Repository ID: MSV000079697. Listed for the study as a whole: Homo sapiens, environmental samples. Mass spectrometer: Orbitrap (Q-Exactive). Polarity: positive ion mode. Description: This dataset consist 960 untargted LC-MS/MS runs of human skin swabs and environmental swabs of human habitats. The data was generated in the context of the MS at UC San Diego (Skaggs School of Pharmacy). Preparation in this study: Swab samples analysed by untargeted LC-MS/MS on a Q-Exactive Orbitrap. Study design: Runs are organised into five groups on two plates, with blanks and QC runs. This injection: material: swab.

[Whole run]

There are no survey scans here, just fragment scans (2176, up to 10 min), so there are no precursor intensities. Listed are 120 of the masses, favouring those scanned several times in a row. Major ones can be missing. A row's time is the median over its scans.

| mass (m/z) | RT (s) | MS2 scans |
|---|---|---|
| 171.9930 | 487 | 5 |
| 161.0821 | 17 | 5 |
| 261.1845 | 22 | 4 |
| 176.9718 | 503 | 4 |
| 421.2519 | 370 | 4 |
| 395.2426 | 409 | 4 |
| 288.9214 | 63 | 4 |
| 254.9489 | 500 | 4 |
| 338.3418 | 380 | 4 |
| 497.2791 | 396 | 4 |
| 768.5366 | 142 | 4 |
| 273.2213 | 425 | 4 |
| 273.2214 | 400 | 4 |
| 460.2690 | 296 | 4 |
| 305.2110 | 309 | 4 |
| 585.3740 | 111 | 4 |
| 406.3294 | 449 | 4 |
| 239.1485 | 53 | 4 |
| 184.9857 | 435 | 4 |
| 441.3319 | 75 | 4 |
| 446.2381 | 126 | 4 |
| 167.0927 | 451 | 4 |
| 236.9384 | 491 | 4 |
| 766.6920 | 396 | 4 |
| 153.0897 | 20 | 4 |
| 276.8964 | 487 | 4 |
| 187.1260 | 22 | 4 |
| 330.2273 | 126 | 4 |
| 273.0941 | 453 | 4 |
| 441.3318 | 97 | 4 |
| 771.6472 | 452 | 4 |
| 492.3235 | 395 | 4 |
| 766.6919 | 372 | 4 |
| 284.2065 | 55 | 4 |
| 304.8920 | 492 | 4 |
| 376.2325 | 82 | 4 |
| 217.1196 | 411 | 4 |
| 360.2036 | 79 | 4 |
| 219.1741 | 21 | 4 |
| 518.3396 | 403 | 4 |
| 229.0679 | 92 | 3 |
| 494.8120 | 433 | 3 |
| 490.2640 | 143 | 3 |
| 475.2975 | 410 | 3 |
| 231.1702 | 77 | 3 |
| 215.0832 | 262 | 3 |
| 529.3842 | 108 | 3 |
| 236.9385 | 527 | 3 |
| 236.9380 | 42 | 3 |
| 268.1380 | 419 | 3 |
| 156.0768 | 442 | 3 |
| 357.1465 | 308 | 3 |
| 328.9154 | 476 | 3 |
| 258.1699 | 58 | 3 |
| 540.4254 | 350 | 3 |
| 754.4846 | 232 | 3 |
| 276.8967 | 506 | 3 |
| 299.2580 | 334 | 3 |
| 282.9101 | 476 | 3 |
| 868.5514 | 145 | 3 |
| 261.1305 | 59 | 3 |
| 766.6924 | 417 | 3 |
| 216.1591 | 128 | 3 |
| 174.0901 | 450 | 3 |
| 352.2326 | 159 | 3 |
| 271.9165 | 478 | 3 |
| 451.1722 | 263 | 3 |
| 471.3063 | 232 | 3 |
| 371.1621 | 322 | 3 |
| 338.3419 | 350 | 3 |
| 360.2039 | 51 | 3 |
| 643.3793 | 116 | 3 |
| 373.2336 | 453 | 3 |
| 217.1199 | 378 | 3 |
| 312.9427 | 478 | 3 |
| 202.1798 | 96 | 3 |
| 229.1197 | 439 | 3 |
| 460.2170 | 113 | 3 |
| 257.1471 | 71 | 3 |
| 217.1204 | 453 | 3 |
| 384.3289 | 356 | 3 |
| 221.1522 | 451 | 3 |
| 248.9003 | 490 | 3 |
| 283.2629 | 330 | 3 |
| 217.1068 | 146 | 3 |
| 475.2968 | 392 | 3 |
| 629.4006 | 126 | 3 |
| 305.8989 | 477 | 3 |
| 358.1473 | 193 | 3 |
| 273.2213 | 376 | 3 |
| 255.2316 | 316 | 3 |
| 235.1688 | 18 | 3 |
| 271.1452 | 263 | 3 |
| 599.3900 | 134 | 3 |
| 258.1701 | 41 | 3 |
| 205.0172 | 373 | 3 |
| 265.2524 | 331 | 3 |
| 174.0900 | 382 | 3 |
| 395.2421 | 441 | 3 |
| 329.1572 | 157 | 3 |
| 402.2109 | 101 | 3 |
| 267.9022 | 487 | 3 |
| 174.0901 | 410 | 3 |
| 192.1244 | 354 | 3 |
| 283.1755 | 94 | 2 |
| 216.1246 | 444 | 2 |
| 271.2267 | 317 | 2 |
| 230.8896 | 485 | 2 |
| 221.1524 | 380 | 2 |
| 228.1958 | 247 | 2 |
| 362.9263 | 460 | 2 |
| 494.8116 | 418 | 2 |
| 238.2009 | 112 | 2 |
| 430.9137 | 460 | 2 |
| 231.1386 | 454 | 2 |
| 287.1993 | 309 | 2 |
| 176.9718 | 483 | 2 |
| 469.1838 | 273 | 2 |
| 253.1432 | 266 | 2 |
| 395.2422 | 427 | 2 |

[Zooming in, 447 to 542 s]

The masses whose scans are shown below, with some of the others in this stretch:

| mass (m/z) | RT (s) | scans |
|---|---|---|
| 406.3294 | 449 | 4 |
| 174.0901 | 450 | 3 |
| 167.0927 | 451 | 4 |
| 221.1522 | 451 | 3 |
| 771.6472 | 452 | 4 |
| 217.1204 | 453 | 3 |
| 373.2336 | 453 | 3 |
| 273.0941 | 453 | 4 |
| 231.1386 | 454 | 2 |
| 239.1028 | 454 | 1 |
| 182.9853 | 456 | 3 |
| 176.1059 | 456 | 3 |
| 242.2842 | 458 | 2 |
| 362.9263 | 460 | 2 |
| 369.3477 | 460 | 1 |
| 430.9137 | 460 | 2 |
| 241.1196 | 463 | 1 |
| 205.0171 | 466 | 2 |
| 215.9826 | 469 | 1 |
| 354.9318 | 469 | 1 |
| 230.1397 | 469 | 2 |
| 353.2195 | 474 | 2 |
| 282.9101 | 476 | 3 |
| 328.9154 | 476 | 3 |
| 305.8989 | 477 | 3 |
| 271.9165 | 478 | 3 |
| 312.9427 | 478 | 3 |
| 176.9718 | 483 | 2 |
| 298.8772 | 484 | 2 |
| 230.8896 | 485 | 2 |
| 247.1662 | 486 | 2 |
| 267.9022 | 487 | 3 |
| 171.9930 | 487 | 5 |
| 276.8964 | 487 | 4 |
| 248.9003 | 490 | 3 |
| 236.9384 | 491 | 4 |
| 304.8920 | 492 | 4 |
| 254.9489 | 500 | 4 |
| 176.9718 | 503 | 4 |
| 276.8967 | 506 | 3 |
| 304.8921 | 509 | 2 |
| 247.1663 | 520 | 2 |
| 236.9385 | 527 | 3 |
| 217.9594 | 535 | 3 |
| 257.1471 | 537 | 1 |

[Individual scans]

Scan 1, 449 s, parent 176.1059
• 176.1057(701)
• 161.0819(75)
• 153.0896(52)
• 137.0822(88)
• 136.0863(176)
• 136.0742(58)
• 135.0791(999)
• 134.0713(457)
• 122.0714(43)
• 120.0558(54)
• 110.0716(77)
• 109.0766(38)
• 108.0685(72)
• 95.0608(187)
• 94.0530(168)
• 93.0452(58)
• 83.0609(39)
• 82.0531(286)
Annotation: Small ions: 137.0822 C6H9N4+, 134.0713 C7H8N3+, 120.0558 C6H6N3+, 110.0716 C5H8N3+.

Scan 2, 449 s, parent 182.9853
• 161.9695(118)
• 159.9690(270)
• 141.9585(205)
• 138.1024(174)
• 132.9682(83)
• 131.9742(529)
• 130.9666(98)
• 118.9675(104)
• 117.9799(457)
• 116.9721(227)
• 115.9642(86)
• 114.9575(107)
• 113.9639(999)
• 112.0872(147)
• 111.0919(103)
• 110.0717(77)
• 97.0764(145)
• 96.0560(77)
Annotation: Likely inorganic or metal-containing ion.

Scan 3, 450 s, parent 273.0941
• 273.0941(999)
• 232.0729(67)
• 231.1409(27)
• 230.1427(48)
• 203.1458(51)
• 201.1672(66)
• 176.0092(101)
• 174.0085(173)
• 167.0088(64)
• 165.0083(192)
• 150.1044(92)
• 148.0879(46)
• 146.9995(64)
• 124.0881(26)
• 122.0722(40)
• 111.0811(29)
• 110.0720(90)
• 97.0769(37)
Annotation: Small ions: 111.0811 C7H11O+.

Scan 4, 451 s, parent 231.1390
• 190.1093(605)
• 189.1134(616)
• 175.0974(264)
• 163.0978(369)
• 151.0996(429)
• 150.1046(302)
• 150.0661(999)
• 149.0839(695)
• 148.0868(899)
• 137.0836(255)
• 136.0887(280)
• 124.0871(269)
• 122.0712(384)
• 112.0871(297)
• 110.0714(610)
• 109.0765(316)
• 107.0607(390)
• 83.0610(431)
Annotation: Small ions: 124.0871 C6H10N3+, 112.0871 C5H10N3+, 110.0714 C5H8N3+, 109.0765 C6H9N2+, 83.0610 C4H7N2+. Commonly read as 110.0714 (histidine immonium), though other structures fit.

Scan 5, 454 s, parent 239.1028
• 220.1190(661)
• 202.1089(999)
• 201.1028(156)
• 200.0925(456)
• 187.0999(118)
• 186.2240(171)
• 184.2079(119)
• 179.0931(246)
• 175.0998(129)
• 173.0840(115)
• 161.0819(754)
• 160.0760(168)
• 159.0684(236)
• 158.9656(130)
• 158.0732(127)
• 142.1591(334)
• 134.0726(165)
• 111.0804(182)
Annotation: Small ions: 111.0804 C7H11O+.

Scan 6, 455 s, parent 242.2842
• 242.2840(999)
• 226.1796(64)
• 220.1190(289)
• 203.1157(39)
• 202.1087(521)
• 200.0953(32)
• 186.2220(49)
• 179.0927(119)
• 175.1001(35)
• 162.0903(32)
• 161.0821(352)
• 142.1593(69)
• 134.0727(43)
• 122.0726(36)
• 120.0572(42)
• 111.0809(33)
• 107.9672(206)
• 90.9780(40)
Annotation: Ion formula probably C16H36N+. Much of the strong signal is not assigned to this ion.

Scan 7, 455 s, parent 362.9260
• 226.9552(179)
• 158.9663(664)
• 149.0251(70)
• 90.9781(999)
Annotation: Likely salt cluster ion.

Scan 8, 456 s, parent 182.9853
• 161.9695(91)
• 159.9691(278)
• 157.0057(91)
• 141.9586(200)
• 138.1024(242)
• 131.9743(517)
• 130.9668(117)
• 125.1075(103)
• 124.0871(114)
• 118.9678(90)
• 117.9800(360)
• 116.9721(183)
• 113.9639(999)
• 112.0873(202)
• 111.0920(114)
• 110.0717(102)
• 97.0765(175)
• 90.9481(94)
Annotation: Likely inorganic or metal-containing ion.

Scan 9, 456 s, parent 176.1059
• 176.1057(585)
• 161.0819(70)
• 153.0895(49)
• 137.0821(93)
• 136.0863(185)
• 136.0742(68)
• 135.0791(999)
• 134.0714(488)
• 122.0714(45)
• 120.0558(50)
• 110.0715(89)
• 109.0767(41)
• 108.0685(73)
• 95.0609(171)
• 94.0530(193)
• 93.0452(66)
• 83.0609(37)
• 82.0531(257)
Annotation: Small ions: 137.0821 C6H9N4+, 134.0714 C7H8N3+, 110.0715 C5H8N3+.

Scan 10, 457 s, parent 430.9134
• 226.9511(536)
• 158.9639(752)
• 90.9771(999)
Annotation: Likely salt cluster ion.

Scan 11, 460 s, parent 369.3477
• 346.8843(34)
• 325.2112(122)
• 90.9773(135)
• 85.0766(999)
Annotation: Small ions: 85.0766 C4H9N2+. Formula candidates: C22H45N2O2+ 0.17.

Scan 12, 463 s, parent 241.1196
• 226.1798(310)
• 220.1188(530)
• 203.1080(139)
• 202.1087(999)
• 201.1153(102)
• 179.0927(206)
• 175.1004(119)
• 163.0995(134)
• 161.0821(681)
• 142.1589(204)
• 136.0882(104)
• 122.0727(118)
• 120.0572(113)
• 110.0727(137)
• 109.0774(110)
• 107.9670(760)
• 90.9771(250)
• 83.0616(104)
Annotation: Neutral losses: C5H8O4 to 109.0774.

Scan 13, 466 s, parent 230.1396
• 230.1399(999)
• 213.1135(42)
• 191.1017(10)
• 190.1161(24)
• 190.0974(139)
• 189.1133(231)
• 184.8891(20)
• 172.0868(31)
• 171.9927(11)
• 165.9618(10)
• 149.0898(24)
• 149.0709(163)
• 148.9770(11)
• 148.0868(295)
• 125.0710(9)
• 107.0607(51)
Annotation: Ion formula C12H16N5+; adduct and structure open.
Annotated peaks:
  107.0607: C6H7N2+ (loss of C6H9N3)
  148.0868: C8H10N3+ (loss of C4H6N2)
  149.0709: C6H7N5+•
  172.0868: C10H10N3+ (loss of C2H6N2)
  189.1133: C10H13N4+ (loss of C2H3N)
  213.1135: C12H13N4+ (loss of NH3)
  230.1399: precursor

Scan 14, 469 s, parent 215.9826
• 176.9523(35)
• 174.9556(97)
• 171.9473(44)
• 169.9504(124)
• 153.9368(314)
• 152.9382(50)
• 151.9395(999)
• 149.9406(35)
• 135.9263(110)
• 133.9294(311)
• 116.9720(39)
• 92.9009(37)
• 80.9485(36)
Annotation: Likely inorganic or metal-containing ion.

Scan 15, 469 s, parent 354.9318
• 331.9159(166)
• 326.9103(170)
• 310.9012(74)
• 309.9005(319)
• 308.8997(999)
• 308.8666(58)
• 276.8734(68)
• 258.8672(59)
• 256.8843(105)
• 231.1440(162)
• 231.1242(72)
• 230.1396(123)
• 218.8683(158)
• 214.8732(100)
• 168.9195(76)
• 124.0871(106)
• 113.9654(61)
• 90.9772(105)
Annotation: Likely inorganic or metal-containing ion.

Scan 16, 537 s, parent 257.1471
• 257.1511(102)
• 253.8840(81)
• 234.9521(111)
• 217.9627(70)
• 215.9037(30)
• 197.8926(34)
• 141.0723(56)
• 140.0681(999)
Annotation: Ion formula C10H22N2NaO4+; adduct and structure open.
Annotated peaks:
  140.0681: C5H11NNaO2+ (loss of C5H11NO2)

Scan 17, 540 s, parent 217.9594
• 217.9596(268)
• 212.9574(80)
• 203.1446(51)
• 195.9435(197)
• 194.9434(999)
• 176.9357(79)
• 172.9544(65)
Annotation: Likely inorganic or metal-containing ion.

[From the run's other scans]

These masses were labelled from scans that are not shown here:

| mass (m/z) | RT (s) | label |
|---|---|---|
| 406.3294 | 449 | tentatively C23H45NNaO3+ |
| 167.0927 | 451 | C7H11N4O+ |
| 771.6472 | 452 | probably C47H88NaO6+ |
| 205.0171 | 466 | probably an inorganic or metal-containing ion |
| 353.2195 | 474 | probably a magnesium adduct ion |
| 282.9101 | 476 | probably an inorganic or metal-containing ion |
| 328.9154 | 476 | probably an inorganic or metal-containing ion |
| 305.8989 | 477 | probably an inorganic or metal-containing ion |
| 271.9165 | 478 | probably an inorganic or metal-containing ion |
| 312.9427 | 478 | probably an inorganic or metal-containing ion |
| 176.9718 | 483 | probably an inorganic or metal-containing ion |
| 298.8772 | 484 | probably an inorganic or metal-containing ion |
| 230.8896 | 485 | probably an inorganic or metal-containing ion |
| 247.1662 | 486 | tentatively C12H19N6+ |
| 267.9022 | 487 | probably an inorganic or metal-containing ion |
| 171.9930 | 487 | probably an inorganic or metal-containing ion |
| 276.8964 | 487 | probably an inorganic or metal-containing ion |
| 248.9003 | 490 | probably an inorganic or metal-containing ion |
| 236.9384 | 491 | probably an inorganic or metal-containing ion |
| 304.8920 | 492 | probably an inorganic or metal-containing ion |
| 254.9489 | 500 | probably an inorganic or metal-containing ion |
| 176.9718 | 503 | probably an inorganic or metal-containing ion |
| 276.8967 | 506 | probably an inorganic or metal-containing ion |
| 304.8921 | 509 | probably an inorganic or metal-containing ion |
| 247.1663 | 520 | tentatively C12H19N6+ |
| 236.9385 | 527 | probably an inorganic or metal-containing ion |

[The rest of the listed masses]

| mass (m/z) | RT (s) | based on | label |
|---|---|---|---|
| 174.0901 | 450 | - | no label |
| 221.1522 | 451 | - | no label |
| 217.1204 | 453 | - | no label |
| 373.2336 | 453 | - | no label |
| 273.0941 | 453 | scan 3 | no label |
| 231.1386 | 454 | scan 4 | no label |
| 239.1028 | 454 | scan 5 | no label |
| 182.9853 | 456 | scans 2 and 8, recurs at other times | probably an inorganic or metal-containing ion (perhaps background, or a peak's tail) |
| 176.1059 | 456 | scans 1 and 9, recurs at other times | no label (perhaps background, or a peak's tail) |
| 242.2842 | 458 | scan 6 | tentatively C16H36N+ (the spectrum may be mixed) |
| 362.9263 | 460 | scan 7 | probably a salt cluster ion |
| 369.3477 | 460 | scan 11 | no label |
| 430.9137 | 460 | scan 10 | probably a salt cluster ion |
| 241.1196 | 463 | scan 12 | no label |
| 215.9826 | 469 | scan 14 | probably an inorganic or metal-containing ion |
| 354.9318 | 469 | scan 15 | probably an inorganic or metal-containing ion |
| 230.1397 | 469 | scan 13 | C12H16N5+ |
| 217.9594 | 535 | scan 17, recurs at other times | probably an inorganic or metal-containing ion (perhaps background, or a peak's tail) |
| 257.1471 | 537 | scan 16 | C10H22N2NaO4+ |